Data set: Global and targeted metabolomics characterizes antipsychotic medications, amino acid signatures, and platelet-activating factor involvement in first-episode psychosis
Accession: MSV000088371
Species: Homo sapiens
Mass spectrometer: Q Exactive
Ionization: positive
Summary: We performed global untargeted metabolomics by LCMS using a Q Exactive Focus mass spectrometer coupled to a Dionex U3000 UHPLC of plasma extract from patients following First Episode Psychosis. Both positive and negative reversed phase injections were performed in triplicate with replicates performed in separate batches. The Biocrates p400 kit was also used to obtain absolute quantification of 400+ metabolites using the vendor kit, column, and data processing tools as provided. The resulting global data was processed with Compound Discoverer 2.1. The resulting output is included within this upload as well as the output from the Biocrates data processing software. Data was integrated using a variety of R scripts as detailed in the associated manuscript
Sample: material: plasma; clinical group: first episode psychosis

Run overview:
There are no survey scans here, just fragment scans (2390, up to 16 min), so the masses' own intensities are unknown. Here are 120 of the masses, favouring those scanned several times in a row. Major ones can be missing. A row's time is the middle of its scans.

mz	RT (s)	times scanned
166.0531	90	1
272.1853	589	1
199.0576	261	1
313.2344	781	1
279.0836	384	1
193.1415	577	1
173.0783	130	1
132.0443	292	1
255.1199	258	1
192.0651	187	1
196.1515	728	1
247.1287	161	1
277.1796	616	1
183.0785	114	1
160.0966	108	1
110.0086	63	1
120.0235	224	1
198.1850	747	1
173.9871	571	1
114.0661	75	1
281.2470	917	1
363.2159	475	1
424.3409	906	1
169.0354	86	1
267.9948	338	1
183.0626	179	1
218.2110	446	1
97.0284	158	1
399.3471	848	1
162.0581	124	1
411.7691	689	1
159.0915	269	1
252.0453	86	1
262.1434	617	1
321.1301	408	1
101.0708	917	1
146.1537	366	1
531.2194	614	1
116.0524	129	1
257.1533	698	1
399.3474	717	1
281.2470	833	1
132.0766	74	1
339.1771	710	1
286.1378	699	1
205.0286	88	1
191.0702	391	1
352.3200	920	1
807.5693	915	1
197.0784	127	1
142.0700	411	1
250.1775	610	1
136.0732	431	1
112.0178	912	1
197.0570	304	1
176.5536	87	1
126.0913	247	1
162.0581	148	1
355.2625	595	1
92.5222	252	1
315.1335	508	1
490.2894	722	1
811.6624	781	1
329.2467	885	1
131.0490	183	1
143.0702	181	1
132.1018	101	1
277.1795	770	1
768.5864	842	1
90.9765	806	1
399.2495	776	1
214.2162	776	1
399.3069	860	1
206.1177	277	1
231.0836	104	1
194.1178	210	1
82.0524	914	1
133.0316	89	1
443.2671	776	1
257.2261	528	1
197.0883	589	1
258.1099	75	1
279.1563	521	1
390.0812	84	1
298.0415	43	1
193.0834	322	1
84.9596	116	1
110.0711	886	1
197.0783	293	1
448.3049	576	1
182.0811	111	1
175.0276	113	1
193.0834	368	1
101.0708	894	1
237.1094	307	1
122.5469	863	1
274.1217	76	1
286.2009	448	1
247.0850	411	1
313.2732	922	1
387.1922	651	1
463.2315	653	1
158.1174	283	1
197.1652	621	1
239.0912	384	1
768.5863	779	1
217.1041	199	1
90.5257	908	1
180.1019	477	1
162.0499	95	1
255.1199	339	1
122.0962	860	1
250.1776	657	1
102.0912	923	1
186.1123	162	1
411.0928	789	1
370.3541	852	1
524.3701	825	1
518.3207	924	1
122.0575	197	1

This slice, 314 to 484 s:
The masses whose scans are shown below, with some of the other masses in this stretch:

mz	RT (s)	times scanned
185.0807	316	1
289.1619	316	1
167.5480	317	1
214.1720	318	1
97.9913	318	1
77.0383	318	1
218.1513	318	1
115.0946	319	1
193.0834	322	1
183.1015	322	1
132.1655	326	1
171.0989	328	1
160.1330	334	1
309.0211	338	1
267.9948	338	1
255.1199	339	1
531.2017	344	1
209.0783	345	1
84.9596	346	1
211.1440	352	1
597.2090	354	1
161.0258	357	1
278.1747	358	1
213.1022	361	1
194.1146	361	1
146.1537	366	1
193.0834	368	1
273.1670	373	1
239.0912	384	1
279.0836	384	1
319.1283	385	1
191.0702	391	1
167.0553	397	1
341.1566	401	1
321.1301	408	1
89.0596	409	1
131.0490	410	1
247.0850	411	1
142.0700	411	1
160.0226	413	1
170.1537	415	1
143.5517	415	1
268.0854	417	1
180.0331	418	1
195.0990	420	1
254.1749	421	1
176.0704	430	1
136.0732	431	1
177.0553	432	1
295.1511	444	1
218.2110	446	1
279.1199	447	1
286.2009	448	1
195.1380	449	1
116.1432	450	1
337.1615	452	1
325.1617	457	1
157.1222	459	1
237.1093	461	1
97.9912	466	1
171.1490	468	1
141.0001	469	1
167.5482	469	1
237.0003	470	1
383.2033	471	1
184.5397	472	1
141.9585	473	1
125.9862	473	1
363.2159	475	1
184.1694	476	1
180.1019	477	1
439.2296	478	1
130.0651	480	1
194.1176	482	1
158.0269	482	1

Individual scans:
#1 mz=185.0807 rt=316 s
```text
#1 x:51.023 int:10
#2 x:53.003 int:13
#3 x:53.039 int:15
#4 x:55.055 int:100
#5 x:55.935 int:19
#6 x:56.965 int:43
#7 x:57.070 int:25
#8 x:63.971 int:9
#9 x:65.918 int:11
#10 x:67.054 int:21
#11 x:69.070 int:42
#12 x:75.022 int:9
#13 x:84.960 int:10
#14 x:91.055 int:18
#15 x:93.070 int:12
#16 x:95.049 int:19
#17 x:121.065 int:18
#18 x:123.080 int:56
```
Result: Likely formula C9H12O4 ([M+H]+, ion C9H13O4+).
Assigned peaks:
- 51.023 C4H3+ (C5H10O4 lost)
- 53.003 C3HO+ (C6H12O3 lost)
- 53.039 C4H5+ (C5H8O4 lost)
- 55.055 C4H7+ (C5H6O4 lost)
- 57.070 C4H9+ (C5H4O4 lost)
- 67.054 C5H7+ (C4H6O4 lost)
- 69.070 C5H9+ (C4H4O4 lost)
- 91.055 C7H7+ (C2H6O4 lost)
- 93.070 C7H9+ (C2H4O4 lost)
- 95.049 C6H7O+ (C3H6O3 lost)
- 121.065 C8H9O+ (CH2O2 + H2O lost)
- 123.080 C8H11O+ (CH2O3 lost)

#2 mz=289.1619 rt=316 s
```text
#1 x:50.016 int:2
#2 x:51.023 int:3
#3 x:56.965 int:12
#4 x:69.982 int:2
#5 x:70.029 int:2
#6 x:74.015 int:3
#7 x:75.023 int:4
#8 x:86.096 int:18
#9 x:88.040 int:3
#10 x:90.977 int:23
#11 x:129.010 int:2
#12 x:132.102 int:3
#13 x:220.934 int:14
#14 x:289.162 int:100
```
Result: Small ions: 88.040 C3H6NO2+, 86.096 C5H12N+, 70.029 C3H4NO+, 51.023 C4H3+. Commonly read as 86.096 (leucine or isoleucine immonium), though other structures fit.

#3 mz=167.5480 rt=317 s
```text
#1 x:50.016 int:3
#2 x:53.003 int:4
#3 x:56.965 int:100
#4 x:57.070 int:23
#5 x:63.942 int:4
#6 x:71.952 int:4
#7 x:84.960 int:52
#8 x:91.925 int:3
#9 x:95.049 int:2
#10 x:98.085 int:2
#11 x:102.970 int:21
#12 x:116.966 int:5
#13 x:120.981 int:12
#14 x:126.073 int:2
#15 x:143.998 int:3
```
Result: Reads as inorganic or metal-containing ion.

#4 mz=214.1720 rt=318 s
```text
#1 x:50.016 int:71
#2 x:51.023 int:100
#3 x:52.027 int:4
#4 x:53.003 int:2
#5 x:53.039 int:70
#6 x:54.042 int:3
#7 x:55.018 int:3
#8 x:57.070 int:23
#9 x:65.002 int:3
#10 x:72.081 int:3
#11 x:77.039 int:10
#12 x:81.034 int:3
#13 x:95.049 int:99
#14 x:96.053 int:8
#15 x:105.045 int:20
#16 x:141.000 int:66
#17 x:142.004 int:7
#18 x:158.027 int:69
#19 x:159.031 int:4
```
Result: No confident match or formula.

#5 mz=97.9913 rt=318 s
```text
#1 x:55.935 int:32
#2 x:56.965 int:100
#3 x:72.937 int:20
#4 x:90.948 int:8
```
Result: Reads as inorganic or metal-containing ion.

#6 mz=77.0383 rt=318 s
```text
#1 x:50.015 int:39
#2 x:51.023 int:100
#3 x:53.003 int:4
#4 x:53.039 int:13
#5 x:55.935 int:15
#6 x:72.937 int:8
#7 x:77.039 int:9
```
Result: Tentatively Phenol, Oc1ccccc1 (C6H6O, [M+H-H2O]+).
Chance of each structure for C6H6O [M+H-H2O]+:
- 0.68 Phenol, Oc1ccccc1
- 0.32 other
Assigned peaks:
- 50.015 C4H2+•
- 51.023 C4H3+ (C2H2 lost)
- 77.039 C6H5+ (precursor)

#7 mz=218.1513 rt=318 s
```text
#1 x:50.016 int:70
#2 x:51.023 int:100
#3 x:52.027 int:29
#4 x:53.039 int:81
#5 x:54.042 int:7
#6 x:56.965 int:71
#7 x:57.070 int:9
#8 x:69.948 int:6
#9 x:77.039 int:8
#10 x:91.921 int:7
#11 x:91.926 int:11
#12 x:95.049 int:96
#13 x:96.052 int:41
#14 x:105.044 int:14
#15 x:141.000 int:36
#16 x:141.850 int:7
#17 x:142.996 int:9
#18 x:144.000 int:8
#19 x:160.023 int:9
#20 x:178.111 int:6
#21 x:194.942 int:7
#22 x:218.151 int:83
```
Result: Likely formula C12H21NO ([M+Na]+, ion C12H21NNaO+). Another ion of the same compound would help confirm this.
Assigned peaks:
- 50.016 C4H2+•
- 51.023 C4H3+ (C8H18NNaO lost)
- 53.039 C4H5+ (C8H16NNaO lost)
- 57.070 C4H9+ (C8H12NNaO lost)
- 77.039 C6H5+
- 95.049 C6H7O+ (C6H14NNa lost)
- 218.151 C12H21NNaO+ (precursor)

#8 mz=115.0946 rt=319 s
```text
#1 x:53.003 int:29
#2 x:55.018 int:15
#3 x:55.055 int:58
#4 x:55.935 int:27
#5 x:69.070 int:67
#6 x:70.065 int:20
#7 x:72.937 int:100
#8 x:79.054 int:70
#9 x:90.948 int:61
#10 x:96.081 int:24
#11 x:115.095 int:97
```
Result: Composition C6H12NO+; not identified further. The selected precursor is its M+1 isotope peak.

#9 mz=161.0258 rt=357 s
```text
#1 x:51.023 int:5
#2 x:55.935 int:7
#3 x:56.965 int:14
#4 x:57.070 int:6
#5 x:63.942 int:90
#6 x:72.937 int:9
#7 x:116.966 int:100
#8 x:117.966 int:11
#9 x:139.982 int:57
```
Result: Reads as inorganic or metal-containing ion.

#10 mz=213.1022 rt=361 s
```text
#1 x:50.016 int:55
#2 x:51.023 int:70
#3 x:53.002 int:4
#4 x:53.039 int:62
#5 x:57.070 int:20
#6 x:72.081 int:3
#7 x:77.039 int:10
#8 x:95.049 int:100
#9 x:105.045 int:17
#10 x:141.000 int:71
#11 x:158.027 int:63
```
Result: Best ion formula, uncertain: C13H13N2O+.
Chance of each structure for C13H12N2O [M+H]+:
- 0.23 1,3-Diphenylurea, O=C(Nc1ccccc1)Nc1ccccc1
- 0.77 other
Assigned peaks:
- 50.016 C4H2+•
- 51.023 C4H3+ (C9H10N2O lost)
- 53.002 C3HO+ (C10H12N2 lost)
- 53.039 C4H5+ (C9H8N2O lost)
- 77.039 C6H5+ (C7H8N2O lost)
- 95.049 C6H7O+ (C7H6N2 lost)
- 105.045 C6H5N2+ (C7H8O lost)

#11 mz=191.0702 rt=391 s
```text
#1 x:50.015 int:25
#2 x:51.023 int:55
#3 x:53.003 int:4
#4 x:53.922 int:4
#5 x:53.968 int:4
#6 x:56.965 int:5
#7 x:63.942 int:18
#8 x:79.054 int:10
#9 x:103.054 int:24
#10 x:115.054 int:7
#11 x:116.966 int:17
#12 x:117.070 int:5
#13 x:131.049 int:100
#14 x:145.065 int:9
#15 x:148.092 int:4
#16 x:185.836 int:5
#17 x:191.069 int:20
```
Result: Composition C11H11O3+; not identified further.
Assigned peaks:
- 50.015 C4H2+•
- 51.023 C4H3+ (C7H8O3 lost)
- 53.003 C3HO+ (C8H10O2 lost)
- 79.054 C6H7+ (C5H4O3 lost)
- 103.054 C8H7+ (C3H4O3 lost)
- 115.054 C9H7+ (C2H4O3 lost)
- 117.070 C9H9+ (C2H2O3 lost)
- 131.049 C9H7O+ (C2H4O2 lost)
- 145.065 C10H9O+ (CH2O2 lost)
- 191.069 C11H11O3+ (precursor)

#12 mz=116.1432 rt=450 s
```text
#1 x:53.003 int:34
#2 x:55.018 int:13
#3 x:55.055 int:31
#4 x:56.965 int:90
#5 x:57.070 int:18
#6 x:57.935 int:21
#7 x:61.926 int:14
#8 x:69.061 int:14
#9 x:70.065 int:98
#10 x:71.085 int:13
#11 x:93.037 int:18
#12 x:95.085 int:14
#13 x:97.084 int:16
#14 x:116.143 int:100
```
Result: Composition C7H18N+; not identified further. This scan alone may not settle the call.

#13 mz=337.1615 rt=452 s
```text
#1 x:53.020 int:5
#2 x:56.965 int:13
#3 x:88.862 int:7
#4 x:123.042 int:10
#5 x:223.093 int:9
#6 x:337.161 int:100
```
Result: Composition C16H26NaO6+; not identified further. This scan alone may not settle the call.

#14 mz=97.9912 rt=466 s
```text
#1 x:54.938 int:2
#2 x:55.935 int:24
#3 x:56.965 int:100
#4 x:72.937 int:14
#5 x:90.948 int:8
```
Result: Reads as inorganic or metal-containing ion.

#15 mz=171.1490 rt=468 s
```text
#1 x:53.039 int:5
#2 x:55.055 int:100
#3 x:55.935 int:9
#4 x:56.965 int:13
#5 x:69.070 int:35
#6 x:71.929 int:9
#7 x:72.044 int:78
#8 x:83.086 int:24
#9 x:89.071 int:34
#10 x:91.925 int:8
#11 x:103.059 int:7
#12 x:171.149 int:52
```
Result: Likely formula C9H18N2O ([M+H]+, ion C9H19N2O+).
Chance of each structure for C9H18N2O [M+H]+:
- 0.40 3-Cyclohexyl-1,1-dimethylurea, CN(C)C(=O)NC1CCCCC1
- 0.60 other
Assigned peaks:
- 53.039 C4H5+ (C5H14N2O lost)
- 55.055 C4H7+ (C5H12N2O lost)
- 69.070 C5H9+ (C4H10N2O lost)
- 72.044 C3H6NO+ (C6H13N lost)
- 83.086 C6H11+ (C3H8N2O lost)
- 89.071 C3H9N2O+ (C6H10 lost)
- 171.149 C9H19N2O+ (precursor)

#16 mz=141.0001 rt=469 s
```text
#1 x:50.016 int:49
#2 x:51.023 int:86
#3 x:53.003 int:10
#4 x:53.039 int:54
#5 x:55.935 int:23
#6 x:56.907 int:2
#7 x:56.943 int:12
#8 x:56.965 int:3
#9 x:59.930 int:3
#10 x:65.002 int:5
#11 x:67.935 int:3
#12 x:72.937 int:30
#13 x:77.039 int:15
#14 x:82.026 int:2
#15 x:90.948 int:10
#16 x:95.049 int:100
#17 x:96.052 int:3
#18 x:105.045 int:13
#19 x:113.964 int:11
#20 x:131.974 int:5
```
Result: Composition C6H5O2S+; not identified further. Class: Benzene and substituted derivatives.
Assigned peaks:
- 50.016 C4H2+•
- 51.023 C4H3+ (C2H2O2S lost)
- 53.003 C3HO+ (C3H4OS lost)
- 53.039 C4H5+ (C2O2S lost)
- 65.002 C4HO+ (C2H4OS lost)
- 77.039 C6H5+ (O2S lost)

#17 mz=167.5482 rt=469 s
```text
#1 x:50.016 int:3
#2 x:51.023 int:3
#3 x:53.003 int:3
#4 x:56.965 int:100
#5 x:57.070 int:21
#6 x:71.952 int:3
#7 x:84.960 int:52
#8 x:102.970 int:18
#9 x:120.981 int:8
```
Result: Reads as inorganic or metal-containing ion.

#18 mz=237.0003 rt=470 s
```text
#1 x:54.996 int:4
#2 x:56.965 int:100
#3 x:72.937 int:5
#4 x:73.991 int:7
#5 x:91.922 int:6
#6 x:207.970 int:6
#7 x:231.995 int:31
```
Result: Likely calcium adduct ion: CaC8H9N2O2S+.

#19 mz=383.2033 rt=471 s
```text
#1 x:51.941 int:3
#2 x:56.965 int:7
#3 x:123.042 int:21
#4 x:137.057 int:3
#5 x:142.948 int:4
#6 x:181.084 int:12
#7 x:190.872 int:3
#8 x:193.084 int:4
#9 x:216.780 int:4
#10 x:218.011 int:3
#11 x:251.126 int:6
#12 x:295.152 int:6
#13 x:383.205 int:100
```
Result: Best ion formula, uncertain: C18H32NaO7+.
Assigned peaks:
- 123.042 C5H8NaO2+
- 137.057 C6H10NaO2+
- 181.084 C8H14NaO3+
- 193.084 C9H14NaO3+ (C9H18O4 lost)
- 251.126 C12H20NaO4+ (C6H12O3 lost)
- 295.152 C14H24NaO5+ (C4H8O2 lost)
- 383.205 C18H32NaO7+ (precursor)

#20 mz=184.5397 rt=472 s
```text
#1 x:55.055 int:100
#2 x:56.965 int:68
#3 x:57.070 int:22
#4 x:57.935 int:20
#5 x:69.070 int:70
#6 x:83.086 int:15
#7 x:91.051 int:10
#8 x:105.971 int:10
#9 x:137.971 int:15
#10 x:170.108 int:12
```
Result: No annotation.

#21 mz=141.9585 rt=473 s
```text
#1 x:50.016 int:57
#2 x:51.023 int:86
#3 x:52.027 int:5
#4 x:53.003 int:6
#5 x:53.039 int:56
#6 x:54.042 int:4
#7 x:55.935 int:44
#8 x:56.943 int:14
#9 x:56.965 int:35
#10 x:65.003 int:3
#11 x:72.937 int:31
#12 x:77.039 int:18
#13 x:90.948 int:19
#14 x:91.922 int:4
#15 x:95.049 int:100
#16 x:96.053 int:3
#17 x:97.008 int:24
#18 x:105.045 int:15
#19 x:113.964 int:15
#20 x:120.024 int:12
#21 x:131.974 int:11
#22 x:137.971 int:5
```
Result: Likely iron adduct ion: FeC3H4NO2+.

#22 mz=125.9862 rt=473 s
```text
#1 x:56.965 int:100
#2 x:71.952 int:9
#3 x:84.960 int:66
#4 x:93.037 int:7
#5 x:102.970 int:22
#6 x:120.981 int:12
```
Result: Reads as inorganic or metal-containing ion.

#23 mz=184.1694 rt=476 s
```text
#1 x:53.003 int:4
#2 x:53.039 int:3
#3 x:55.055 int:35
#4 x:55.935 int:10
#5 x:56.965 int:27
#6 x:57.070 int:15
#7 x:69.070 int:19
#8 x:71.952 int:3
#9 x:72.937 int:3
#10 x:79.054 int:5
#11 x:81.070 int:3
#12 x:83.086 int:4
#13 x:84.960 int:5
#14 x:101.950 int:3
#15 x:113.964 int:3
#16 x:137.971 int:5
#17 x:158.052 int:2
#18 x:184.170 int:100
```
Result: Composition C11H22NO+; not identified further.
Assigned peaks:
- 53.003 C3HO+
- 53.039 C4H5+ (C7H17NO lost)
- 55.055 C4H7+ (C7H15NO lost)
- 57.070 C4H9+ (C7H13NO lost)
- 69.070 C5H9+ (C6H13NO lost)
- 79.054 C6H7+
- 81.070 C6H9+ (C5H13NO lost)
- 83.086 C6H11+ (C5H11NO lost)
- 184.170 C11H22NO+ (precursor)

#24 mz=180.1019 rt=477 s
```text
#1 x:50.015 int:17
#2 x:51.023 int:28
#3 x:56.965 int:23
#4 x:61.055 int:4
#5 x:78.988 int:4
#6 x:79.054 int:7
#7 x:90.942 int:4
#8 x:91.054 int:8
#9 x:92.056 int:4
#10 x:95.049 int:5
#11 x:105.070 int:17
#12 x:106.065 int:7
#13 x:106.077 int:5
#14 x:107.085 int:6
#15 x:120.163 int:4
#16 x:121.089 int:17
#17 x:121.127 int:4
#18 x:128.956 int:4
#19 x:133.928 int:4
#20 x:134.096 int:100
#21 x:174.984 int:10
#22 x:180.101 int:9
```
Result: Likely formula C10H13NO2 ([M+H]+, ion C10H14NO2+).
Assigned peaks:
- 50.015 C4H2+•
- 51.023 C4H3+ (C6H11NO2 lost)
- 79.054 C6H7+ (C4H7NO2 lost)
- 91.054 C7H7+ (C3H7NO2 lost)
- 95.049 C6H7O+ (C4H7NO lost)
- 105.070 C8H9+ (C2H5NO2 lost)
- 106.065 C7H8N+ (C3H6O2 lost)
- 107.085 C8H11+ (C2H3NO2 lost)
- 121.089 C8H11N+•
- 134.096 C9H12N+ (CH2O2 lost)
- 180.101 C10H14NO2+ (precursor)

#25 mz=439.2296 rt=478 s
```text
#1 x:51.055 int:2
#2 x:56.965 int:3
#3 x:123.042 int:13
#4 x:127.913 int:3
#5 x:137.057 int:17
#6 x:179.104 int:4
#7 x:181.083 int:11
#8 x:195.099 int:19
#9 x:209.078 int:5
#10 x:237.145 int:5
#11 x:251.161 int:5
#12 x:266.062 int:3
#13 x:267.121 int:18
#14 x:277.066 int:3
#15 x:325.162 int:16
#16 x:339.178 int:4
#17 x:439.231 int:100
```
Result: Likely formula C21H36O8 ([M+Na]+, ion C21H36NaO8+).
Assigned peaks:
- 123.042 C5H8NaO2+
- 137.057 C6H10NaO2+
- 179.104 C9H16NaO2+
- 181.083 C8H14NaO3+
- 195.099 C9H16NaO3+
- 209.078 C9H14NaO4+
- 237.145 C12H22NaO3+
- 251.161 C13H24NaO3+ (C8H12O5 lost)
- 267.121 C12H20NaO5+ (C9H16O3 lost)
- 325.162 C15H26NaO6+ (C6H10O2 lost)
- 339.178 C16H28NaO6+ (C5H8O2 lost)
- 439.231 C21H36NaO8+ (precursor)

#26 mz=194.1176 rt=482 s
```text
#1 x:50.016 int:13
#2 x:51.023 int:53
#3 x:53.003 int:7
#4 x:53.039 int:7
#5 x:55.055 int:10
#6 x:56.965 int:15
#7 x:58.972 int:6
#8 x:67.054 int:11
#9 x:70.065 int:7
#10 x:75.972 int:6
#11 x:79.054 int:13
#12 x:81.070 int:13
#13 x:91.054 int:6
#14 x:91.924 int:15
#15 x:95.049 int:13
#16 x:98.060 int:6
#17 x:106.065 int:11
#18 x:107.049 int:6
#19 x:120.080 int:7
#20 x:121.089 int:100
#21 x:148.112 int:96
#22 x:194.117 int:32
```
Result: Likely formula C11H15NO2 ([M+H]+, ion C11H16NO2+). Class: Carboxylic acids and derivatives.
Assigned peaks:
- 50.016 C4H2+•
- 51.023 C4H3+ (C7H13NO2 lost)
- 53.003 C3HO+ (C8H15NO lost)
- 53.039 C4H5+ (C7H11NO2 lost)
- 55.055 C4H7+ (C7H9NO2 lost)
- 67.054 C5H7+ (C6H9NO2 lost)
- 70.065 C4H8N+ (C7H8O2 lost)
- 79.054 C6H7+ (C5H9NO2 lost)
- 81.070 C6H9+ (C5H7NO2 lost)
- 91.054 C7H7+ (C4H9NO2 lost)
- 95.049 C6H7O+ (C5H9NO lost)
- 98.060 C5H8NO+ (C6H8O lost)
- 106.065 C7H8N+ (C4H8O2 lost)
- 107.049 C7H7O+ (C4H9NO lost)
- 120.080 C8H10N+ (C3H6O2 lost)
- 121.089 C8H11N+•
- 148.112 C10H14N+ (CH2O2 lost)
- 194.117 C11H16NO2+ (precursor)

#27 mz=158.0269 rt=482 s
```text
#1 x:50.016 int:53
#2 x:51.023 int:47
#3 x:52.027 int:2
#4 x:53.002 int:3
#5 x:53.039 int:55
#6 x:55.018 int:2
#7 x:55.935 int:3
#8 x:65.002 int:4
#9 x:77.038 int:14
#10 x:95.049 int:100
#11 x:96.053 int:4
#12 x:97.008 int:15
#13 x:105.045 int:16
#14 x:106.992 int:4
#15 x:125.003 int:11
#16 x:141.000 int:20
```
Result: C6H7NO2S, [M+H]+: Benzenesulfonamide or an isomer (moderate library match). NS(=O)(=O)c1ccccc1.
Assigned peaks:
- 50.016 C4H2+•
- 51.023 C4H3+ (C2H5NO2S lost)
- 53.039 C4H5+ (C2H3NO2S lost)
- 55.018 C3H3O+ (C3H5NOS lost)
- 65.002 C4HO+ (C2H7NOS lost)
- 77.038 C6H5+ (H3NO2S lost)
- 95.049 C6H7O+ (HNOS lost)

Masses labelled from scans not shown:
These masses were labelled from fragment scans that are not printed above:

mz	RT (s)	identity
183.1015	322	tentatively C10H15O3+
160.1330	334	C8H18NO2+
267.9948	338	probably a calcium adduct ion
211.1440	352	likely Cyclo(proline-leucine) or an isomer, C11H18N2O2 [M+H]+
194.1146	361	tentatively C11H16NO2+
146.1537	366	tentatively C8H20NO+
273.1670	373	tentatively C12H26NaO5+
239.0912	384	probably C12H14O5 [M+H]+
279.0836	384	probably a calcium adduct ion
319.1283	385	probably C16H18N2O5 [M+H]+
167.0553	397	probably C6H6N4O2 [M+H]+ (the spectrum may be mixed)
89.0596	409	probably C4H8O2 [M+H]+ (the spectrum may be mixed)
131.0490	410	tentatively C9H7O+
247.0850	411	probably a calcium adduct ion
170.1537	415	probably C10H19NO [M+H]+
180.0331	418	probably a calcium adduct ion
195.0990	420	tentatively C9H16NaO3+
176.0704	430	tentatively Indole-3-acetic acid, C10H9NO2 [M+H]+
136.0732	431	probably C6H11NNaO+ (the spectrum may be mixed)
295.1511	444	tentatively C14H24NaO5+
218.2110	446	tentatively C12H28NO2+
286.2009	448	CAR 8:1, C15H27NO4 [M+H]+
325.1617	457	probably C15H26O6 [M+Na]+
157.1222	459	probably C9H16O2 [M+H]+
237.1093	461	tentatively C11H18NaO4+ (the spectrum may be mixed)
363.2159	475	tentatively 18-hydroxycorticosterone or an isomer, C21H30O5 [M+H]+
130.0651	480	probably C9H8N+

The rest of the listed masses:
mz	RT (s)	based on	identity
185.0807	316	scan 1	probably C9H12O4 [M+H]+
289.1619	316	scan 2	not assigned
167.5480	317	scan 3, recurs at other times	probably an inorganic or metal-containing ion (perhaps background, or a peak's tail)
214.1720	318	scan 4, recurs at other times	not assigned (perhaps background, or a peak's tail)
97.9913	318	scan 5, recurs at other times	probably an inorganic or metal-containing ion (perhaps background, or a peak's tail)
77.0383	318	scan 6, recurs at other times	tentatively Phenol, C6H6O [M+H-H2O]+ (perhaps background, or a peak's tail)
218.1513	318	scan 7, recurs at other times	probably C12H21NO [M+Na]+ (perhaps background, or a peak's tail)
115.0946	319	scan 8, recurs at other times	perhaps an isotope peak of C6H12NO+ (perhaps background, or a peak's tail)
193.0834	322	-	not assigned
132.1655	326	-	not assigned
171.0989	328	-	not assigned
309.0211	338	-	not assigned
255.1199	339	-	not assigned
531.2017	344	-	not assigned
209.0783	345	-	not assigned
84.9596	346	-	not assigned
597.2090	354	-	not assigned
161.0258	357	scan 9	probably an inorganic or metal-containing ion
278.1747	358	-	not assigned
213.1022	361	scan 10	tentatively C13H13N2O+
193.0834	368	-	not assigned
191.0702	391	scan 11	C11H11O3+
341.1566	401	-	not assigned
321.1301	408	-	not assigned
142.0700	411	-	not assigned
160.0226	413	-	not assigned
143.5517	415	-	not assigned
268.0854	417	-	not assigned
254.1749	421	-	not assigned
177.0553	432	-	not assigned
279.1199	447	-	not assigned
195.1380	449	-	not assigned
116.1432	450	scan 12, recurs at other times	probably C7H18N+ (perhaps background, or a peak's tail)
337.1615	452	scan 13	probably C16H26NaO6+
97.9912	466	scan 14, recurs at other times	probably an inorganic or metal-containing ion (perhaps background, or a peak's tail)
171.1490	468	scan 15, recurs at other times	probably C9H18N2O [M+H]+ (perhaps background, or a peak's tail)
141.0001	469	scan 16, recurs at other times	C6H5O2S+ (perhaps background, or a peak's tail)
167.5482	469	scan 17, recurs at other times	probably an inorganic or metal-containing ion (perhaps background, or a peak's tail)
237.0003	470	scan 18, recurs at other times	probably a calcium adduct ion (perhaps background, or a peak's tail)
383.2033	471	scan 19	tentatively C18H32NaO7+
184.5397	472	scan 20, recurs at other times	not assigned (perhaps background, or a peak's tail)
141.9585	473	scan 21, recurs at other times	probably an iron adduct ion (perhaps background, or a peak's tail)
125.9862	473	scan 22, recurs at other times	probably an inorganic or metal-containing ion (perhaps background, or a peak's tail)
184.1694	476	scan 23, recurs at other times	C11H22NO+ (perhaps background, or a peak's tail)
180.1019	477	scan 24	probably C10H13NO2 [M+H]+
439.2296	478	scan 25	probably C21H36O8 [M+Na]+
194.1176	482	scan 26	probably C11H15NO2 [M+H]+
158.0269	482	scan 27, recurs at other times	tentatively Benzenesulfonamide or an isomer, C6H7NO2S [M+H]+ (perhaps background, or a peak's tail)